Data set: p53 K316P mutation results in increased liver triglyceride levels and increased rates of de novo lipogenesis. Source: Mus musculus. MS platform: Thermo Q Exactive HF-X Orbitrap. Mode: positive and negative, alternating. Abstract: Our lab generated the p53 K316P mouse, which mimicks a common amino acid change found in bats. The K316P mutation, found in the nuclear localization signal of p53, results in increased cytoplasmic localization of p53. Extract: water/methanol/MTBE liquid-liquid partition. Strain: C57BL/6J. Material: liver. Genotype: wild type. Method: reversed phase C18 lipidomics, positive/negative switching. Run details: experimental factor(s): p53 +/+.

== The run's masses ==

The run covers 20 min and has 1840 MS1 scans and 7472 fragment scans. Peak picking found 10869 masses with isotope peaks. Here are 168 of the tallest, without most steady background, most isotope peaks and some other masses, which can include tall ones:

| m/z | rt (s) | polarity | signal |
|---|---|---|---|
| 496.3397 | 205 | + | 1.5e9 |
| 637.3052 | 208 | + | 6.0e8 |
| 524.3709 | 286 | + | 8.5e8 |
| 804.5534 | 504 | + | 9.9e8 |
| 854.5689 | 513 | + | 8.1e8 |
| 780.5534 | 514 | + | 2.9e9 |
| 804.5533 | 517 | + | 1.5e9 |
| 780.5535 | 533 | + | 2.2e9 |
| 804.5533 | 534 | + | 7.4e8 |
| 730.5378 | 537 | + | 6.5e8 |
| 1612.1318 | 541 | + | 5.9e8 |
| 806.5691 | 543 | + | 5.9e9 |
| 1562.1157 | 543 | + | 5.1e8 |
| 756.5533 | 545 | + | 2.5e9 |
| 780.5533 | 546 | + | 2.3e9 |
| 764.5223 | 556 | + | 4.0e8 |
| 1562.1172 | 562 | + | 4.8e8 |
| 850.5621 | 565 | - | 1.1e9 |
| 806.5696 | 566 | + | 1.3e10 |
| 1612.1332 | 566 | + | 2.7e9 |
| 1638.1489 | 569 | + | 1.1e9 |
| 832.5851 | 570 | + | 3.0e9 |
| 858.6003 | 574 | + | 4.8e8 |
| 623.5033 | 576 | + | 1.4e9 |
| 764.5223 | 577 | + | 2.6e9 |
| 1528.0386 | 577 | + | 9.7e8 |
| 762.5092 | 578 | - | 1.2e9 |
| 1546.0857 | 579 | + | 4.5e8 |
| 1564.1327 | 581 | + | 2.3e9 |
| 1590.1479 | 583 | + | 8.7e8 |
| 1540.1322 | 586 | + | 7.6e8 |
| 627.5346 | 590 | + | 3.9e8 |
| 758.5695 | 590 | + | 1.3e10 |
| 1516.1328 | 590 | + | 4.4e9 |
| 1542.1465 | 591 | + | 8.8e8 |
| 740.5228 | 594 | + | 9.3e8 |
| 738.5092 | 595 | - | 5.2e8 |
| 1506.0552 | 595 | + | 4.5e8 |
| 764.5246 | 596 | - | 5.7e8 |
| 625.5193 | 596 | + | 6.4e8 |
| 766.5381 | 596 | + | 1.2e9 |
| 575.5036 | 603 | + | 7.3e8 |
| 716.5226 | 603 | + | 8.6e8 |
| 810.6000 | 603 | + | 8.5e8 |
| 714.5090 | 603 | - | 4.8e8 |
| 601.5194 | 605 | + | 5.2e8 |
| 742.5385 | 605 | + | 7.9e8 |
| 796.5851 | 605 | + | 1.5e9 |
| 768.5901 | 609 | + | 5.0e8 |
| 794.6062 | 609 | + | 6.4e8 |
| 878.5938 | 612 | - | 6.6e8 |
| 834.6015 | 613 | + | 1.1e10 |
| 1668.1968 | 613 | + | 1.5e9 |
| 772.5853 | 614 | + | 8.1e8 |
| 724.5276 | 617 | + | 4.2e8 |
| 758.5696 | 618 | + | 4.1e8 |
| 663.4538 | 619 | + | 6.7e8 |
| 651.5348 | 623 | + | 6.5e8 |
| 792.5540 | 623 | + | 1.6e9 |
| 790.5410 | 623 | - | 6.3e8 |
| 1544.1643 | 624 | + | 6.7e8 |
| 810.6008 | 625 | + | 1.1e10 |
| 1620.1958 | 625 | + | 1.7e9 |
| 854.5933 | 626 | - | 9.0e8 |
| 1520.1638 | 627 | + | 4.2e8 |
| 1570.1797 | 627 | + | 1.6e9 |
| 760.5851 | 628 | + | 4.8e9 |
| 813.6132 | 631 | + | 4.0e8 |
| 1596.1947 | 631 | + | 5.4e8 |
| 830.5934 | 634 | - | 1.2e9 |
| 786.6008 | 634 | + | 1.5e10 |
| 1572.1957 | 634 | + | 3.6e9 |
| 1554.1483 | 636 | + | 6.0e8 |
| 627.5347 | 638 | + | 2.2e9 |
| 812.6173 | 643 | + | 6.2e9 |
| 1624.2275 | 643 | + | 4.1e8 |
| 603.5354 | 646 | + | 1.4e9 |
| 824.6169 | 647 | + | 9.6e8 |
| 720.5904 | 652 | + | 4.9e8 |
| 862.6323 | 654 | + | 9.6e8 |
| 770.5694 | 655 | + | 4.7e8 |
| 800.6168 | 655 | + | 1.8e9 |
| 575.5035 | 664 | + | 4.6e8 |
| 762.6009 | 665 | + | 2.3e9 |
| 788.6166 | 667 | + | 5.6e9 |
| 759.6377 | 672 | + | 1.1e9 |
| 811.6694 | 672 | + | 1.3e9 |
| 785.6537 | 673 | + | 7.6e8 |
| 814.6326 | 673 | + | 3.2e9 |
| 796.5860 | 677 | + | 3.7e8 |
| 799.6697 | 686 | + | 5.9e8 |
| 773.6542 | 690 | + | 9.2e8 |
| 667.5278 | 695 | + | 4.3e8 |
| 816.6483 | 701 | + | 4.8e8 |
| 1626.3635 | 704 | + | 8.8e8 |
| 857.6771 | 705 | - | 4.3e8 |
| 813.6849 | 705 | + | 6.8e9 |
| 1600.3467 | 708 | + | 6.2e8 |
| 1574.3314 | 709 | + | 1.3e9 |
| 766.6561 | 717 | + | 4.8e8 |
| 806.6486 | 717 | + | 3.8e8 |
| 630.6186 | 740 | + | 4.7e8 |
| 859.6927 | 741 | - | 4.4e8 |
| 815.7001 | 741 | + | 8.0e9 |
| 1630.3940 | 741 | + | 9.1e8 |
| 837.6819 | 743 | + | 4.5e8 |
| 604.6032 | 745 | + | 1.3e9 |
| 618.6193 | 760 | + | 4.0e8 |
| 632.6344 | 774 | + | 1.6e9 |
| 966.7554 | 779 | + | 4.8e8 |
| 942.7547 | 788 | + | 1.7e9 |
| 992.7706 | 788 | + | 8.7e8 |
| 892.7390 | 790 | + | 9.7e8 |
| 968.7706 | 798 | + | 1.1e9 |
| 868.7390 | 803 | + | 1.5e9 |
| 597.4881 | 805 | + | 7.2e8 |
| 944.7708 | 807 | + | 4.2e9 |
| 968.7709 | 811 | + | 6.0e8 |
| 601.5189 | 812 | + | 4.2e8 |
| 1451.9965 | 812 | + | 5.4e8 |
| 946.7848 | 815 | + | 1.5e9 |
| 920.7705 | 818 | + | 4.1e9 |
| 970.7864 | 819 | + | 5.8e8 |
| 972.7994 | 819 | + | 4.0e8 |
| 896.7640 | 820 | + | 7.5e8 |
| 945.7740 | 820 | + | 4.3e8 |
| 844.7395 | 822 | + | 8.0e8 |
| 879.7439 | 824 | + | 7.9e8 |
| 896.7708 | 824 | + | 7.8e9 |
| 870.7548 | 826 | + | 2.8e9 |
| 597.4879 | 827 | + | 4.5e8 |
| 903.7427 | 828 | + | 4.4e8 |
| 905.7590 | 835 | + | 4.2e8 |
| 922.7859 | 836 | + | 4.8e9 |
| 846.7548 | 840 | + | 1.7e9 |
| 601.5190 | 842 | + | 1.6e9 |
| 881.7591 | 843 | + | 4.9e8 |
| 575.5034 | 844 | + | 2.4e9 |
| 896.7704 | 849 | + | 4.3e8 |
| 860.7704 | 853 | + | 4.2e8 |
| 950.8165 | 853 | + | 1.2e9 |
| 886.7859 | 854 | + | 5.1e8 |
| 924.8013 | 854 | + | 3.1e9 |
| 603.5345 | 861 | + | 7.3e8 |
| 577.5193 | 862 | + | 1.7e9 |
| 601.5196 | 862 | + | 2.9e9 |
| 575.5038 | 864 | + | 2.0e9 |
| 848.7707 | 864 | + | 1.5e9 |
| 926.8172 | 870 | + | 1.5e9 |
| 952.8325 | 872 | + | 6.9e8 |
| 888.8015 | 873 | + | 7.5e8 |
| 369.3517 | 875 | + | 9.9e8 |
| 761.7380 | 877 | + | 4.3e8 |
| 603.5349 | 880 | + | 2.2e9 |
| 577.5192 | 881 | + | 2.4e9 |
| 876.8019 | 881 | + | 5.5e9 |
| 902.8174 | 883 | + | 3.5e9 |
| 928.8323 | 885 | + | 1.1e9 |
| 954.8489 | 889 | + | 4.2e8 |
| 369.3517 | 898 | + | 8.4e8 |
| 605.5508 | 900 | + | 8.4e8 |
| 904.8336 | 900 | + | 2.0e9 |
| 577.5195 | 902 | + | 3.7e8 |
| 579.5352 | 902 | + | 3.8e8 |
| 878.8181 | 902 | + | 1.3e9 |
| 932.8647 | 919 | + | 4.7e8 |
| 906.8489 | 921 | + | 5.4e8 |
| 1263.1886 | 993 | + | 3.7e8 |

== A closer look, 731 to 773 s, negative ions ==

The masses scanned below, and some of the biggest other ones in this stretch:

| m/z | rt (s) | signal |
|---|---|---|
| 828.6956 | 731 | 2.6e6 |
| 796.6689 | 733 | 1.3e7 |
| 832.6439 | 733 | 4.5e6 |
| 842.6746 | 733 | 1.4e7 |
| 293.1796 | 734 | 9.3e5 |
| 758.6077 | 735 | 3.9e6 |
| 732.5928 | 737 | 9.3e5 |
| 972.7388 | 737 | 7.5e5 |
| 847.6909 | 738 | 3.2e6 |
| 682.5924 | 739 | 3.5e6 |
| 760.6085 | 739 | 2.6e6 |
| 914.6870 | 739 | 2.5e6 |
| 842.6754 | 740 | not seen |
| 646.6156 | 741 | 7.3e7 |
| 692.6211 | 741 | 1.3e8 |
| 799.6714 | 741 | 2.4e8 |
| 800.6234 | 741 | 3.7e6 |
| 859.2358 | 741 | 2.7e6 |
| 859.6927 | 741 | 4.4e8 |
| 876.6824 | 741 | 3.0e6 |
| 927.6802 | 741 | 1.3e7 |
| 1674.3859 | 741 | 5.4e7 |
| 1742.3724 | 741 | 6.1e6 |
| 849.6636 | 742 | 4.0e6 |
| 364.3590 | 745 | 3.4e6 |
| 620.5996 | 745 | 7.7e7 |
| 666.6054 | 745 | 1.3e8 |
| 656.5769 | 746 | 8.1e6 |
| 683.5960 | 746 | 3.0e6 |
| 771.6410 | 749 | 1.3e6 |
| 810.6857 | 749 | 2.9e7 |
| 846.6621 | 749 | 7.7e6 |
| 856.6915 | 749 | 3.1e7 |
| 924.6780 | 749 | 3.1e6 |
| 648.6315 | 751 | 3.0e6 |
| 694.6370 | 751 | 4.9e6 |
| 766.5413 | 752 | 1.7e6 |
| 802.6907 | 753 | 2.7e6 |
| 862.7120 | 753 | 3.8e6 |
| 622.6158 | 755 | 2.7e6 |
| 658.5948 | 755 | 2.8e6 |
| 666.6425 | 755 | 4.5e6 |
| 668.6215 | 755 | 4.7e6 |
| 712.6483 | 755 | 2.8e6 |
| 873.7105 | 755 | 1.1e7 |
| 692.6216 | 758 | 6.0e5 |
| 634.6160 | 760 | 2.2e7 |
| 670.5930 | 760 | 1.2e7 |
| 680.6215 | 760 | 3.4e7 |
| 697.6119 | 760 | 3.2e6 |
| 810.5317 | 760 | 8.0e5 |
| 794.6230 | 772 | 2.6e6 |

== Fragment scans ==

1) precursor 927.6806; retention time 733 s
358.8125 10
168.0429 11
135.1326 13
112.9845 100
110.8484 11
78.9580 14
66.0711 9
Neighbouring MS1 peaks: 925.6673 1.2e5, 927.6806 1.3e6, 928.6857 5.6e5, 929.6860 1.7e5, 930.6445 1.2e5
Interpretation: Ion formula probably C49H97N2NaO10P-. This ion alone may not settle the call.

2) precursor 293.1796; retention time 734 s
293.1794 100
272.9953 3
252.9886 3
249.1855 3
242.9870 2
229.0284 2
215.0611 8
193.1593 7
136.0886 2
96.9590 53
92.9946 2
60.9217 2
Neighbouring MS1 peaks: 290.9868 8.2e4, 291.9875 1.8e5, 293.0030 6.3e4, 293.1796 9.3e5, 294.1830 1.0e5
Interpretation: Ion C14H29O4S-, likely [M-H]- of C14H30O4S; structure open.

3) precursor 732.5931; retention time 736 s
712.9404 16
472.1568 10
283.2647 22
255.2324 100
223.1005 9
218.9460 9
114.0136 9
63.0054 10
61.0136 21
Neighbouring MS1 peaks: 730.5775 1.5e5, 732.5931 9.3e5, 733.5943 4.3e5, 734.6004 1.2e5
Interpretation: Ion formula probably C41H83NO7P-.

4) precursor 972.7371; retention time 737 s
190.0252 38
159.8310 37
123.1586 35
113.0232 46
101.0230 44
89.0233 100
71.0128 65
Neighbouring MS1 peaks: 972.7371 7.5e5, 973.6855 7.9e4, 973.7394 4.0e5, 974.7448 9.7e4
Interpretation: Ion formula probably C54H102NO13-.

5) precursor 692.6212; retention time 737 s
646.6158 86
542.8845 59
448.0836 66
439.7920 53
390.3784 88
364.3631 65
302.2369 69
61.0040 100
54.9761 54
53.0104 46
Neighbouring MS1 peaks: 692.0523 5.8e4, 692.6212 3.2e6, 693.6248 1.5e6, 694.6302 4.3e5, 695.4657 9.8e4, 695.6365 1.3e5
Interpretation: Ion formula probably C43H82NO5-. Much of the strong signal is not assigned to this ion.

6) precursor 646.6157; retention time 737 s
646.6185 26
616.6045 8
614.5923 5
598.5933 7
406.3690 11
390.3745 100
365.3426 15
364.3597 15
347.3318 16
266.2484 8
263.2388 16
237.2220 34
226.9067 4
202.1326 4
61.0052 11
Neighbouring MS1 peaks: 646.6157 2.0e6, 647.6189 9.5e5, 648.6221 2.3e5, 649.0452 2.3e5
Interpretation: Comes out with scan 5, and the two masses fit one molecule, C42H81NO3, as [M+HCOO]- there and [M-H]- here. So this ion is probably C42H80NO3-.
Assigned peaks:
- 263.2388 C18H31O-
- 364.3597 C24H46NO-
- 365.3426 C24H45O2-
- 390.3745 C26H48NO-
- 406.3690 C26H48NO2-
- 598.5933 C41H76NO- (CH4O2 lost)
- 614.5923 C41H76NO2- (CH4O lost)
- 616.6045 C41H78NO2- (CH2O lost)
- 646.6185 C42H80NO3- precursor

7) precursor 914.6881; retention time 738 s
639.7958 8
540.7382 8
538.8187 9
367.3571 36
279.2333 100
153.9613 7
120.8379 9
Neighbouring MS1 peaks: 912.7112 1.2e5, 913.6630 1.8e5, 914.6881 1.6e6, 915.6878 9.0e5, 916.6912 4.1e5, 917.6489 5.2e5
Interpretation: The ion is C51H97NO10P-. Confidence 0.97. Class: Glycerophospholipids. A better scan would help confirm this.
Assigned peaks:
- 279.2333 C18H31O2-

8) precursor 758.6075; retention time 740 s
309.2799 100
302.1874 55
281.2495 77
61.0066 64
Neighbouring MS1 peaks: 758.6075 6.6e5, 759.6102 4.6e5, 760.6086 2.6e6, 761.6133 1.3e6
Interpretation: Ion C43H85NO7P-, likely [M-H]- of C43H86NO7P; structure open. Confidence 0.86. Class: Glycerophospholipids.
Structure candidates for C43H86NO7P [M-H]-, most likely first:
- CCCCCCC=CCCCCCCCCCC(=O)OC(COCCCCCCCCCCCCCCCCCC)COP(=O)(O)OCCN(C)C (0.12)
- not listed (0.88)
Assigned peaks:
- 281.2495 C18H33O2-
- 309.2799 C20H37O2-

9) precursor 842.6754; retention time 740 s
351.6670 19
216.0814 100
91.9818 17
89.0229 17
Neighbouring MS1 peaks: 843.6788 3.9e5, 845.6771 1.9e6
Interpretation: Ion formula probably C48H92NO10-. A better scan would help confirm this.

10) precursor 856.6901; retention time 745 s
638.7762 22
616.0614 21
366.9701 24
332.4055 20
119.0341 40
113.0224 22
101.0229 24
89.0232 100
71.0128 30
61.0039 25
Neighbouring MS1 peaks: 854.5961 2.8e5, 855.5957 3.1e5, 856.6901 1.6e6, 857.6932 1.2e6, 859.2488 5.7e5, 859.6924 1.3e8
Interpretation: Ion formula probably C49H94NO10-.

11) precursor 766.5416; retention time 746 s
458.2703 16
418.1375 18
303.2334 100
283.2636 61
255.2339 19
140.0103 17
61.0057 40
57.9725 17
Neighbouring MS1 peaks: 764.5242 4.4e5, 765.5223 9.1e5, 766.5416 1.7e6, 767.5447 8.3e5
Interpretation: Ion C43H77NO8P-, likely [M-H]- of C43H78NO8P; structure open.

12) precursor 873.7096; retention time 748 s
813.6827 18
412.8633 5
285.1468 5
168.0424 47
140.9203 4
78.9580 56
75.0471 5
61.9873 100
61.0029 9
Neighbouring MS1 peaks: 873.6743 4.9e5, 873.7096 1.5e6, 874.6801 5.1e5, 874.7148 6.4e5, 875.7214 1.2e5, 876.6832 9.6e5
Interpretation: Ion formula probably C49H98N2O8P-. This ion alone may not settle the call.

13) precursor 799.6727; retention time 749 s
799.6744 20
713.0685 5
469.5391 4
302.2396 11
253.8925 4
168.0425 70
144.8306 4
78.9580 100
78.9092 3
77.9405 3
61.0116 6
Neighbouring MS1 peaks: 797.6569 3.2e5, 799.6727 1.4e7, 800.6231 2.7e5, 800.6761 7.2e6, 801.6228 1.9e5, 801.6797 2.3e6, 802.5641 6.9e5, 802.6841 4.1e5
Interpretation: Ion formula probably C46H92N2O6P-.

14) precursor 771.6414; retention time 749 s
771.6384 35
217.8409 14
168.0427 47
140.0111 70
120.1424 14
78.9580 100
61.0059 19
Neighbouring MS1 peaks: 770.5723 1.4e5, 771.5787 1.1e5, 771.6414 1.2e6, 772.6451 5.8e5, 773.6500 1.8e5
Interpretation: Ion formula probably C44H88N2O6P-. A better scan would help confirm this.

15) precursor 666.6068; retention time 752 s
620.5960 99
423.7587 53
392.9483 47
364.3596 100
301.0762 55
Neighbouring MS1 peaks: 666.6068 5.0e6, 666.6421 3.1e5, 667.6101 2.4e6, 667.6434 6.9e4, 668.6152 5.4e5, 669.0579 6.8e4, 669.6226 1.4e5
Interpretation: Ion formula probably C41H80NO5-. A better scan would help confirm this.

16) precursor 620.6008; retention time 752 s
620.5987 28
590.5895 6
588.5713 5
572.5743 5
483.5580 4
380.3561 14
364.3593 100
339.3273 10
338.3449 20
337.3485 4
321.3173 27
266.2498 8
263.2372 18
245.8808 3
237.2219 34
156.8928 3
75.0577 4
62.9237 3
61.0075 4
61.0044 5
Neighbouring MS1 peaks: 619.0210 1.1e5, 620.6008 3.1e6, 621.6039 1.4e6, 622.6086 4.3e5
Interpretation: Appears at about the same time as scan 15, and together they fit one molecule, C40H79NO3, as [M+HCOO]- there and [M-H]- here. Tentatively the lipid Cer 40:1;O2 (C40H79NO3, [M-H]-). Confidence 0.62.
Assigned peaks:
- 266.2498 C17H32NO-
- 321.3173 C22H41O-
- 337.3485 C23H45O-
- 338.3449 C22H44NO-
- 339.3273 C22H43O2-
- 364.3593 C24H46NO-
- 380.3561 C24H46NO2-
- 590.5895 C39H76NO2- (CH2O lost)
- 620.5987 C40H78NO3- precursor

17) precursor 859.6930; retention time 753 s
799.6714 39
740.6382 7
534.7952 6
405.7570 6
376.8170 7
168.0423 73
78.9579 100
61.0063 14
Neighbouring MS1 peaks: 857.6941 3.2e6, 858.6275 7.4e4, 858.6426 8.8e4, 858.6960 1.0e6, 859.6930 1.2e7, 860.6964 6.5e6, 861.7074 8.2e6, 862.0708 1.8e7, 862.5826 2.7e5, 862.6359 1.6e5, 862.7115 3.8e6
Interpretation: sphingomyelin; SM 42:1;O2; C47H95N2O6P; [M+HCOO]-.
Assigned peaks:
- 799.6714 C46H92N2O6P- (C2H4O2 lost)

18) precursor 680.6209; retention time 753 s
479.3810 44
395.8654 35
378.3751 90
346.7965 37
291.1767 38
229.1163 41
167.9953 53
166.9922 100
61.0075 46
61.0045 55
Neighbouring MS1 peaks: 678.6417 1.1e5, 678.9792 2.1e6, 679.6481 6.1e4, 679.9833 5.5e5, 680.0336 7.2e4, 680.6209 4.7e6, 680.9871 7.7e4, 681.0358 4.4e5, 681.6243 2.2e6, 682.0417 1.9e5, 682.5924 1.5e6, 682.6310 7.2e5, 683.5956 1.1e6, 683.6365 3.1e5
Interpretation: Ion formula probably C42H82NO5-. Much of the strong signal is not assigned to this ion.

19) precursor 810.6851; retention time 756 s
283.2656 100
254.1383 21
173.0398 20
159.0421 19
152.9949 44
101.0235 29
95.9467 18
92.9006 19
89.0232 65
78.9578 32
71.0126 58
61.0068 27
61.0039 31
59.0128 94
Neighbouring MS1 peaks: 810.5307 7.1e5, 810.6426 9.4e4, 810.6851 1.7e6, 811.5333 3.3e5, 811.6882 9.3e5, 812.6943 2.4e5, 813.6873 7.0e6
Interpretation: Elutes with scan 10, and together they fit one molecule, C48H93NO8, as [M+HCOO]- there and [M-H]- here. The ion is then C48H92NO8-.

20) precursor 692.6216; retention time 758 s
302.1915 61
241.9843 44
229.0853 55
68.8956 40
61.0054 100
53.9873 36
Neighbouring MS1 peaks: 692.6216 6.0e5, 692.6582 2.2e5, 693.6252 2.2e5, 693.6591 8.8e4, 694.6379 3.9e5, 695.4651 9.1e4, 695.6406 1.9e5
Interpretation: Ion formula probably C43H82NO5-. A better scan would help confirm this. Much of the strong signal is not assigned to this ion.

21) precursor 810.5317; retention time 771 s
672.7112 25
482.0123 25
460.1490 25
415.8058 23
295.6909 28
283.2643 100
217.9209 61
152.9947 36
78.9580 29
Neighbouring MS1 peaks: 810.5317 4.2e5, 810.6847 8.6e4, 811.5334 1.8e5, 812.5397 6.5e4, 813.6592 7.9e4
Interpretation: Ion formula probably C44H77NO10P-. A better scan would help confirm this.

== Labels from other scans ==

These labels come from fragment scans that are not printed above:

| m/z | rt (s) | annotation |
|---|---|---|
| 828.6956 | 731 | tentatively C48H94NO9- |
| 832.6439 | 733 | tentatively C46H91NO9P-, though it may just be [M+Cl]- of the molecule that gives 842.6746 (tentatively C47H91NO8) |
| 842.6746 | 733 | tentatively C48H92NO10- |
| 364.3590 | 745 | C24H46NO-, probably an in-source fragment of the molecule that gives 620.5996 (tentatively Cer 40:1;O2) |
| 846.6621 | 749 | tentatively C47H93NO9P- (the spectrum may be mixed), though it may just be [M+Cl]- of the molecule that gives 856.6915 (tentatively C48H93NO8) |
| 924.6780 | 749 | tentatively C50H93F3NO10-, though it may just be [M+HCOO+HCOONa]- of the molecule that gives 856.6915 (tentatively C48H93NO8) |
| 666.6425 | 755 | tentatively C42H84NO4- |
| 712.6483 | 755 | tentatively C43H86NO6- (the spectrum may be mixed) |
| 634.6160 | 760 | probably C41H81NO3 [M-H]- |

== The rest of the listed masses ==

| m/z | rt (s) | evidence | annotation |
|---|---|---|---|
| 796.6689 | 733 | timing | probably [M-H]- of the molecule that gives 842.6746 (tentatively C47H91NO8) |
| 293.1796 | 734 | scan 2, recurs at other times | probably C14H30O4S [M-H]- (perhaps background, or a peak's tail) |
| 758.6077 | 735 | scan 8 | probably C43H86NO7P [M-H]- |
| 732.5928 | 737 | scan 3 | tentatively C41H83NO7P- |
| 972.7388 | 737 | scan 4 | tentatively C54H102NO13- |
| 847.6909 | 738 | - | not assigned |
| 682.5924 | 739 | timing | probably [M+Cl]- of the molecule that gives 692.6211 (tentatively C42H81NO3) |
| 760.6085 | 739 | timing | probably [M+HCOO+HCOONa]- of the molecule that gives 692.6211 (tentatively C42H81NO3) |
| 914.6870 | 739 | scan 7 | probably C51H97NO10P- |
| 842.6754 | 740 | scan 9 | tentatively C48H92NO10- (not in the survey scan, so doubtful) |
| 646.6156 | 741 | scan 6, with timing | probably [M-H]- of the molecule that gives 692.6211 (tentatively C42H81NO3) |
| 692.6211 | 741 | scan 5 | tentatively C43H82NO5- (the spectrum may be mixed), which with 646.6156, 682.5924 and 760.6085 fits [M+HCOO]- of C42H81NO3 |
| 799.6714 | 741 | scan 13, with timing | C46H92N2O6P-, probably an in-source fragment of the molecule that gives 859.6927 (SM 42:1;O2) |
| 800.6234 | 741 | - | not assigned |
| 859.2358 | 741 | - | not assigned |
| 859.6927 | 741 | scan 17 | SM 42:1;O2, C47H95N2O6P [M+HCOO]- |
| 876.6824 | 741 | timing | probably [M+NO3]- of the molecule that gives 859.6927 (SM 42:1;O2) |
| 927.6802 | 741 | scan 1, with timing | probably [M+HCOO+HCOONa]- of the molecule that gives 859.6927 (SM 42:1;O2) |
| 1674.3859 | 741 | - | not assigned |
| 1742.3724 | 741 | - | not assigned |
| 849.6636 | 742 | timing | probably [M+Cl]- of the molecule that gives 859.6927 (SM 42:1;O2) |
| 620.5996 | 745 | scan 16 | tentatively Cer 40:1;O2, C40H79NO3 [M-H]- |
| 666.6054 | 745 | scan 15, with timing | probably [M+HCOO]- of the molecule that gives 620.5996 (tentatively Cer 40:1;O2) |
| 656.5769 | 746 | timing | probably [M+Cl]- of the molecule that gives 620.5996 (tentatively Cer 40:1;O2) |
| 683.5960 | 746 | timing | probably [M+NO3]- of the molecule that gives 620.5996 (tentatively Cer 40:1;O2) |
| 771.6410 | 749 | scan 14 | tentatively C44H88N2O6P- |
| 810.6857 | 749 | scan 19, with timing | probably [M-H]- of the molecule that gives 856.6915 (tentatively C48H93NO8) |
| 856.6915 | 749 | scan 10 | tentatively C49H94NO10-, which with 810.6857 fits [M+HCOO]- of C48H93NO8 |
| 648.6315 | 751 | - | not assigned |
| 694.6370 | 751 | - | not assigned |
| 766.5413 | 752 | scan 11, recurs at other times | probably C43H78NO8P [M-H]- (perhaps background, or a peak's tail) |
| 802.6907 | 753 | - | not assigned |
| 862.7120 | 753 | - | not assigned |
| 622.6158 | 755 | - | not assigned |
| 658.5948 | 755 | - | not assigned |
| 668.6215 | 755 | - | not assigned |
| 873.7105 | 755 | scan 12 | tentatively C49H98N2O8P- |
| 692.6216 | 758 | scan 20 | tentatively C43H82NO5- (the spectrum may be mixed) |
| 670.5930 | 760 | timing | probably [M+Cl]- of the molecule that gives 634.6160 (C41H81NO3) |
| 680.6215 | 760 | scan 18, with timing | probably [M+HCOO]- of the molecule that gives 634.6160 (C41H81NO3) |
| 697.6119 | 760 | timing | probably [M+NO3]- of the molecule that gives 634.6160 (C41H81NO3) |
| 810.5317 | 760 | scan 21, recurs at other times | tentatively C44H77NO10P- (perhaps background, or a peak's tail) |
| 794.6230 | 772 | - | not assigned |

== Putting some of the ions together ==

- At 733 s, 2 masses probably come from one molecule, C47H91NO8: 842.6746 [M+HCOO]- and 796.6689 [M-H]-.
- At 741 s, 5 masses probably come from one molecule, SM 42:1;O2 (C47H95N2O6P): 859.6927 [M+HCOO]-, 849.6636 [M+Cl]-, 876.6824 [M+NO3]-, 927.6802 [M+HCOO+HCOONa]- and 799.6714 fragment.
- At 741 s, 4 masses probably come from one molecule, C42H81NO3: 692.6211 [M+HCOO]-, 646.6156 [M-H]-, 682.5924 [M+Cl]- and 760.6085 [M+HCOO+HCOONa]-.
- At 745 s, 5 masses probably come from one molecule, tentatively Cer 40:1;O2 (C40H79NO3): 620.5996 [M-H]-, 666.6054 [M+HCOO]-, 656.5769 [M+Cl]-, 683.5960 [M+NO3]- and 364.3590 fragment.
- At 749 s, 2 masses probably come from one molecule, C48H93NO8: 856.6915 [M+HCOO]- and 810.6857 [M-H]-.
- At 760 s, 4 masses probably come from one molecule, C41H81NO3: 634.6160 [M-H]-, 680.6215 [M+HCOO]-, 670.5930 [M+Cl]- and 697.6119 [M+NO3]-.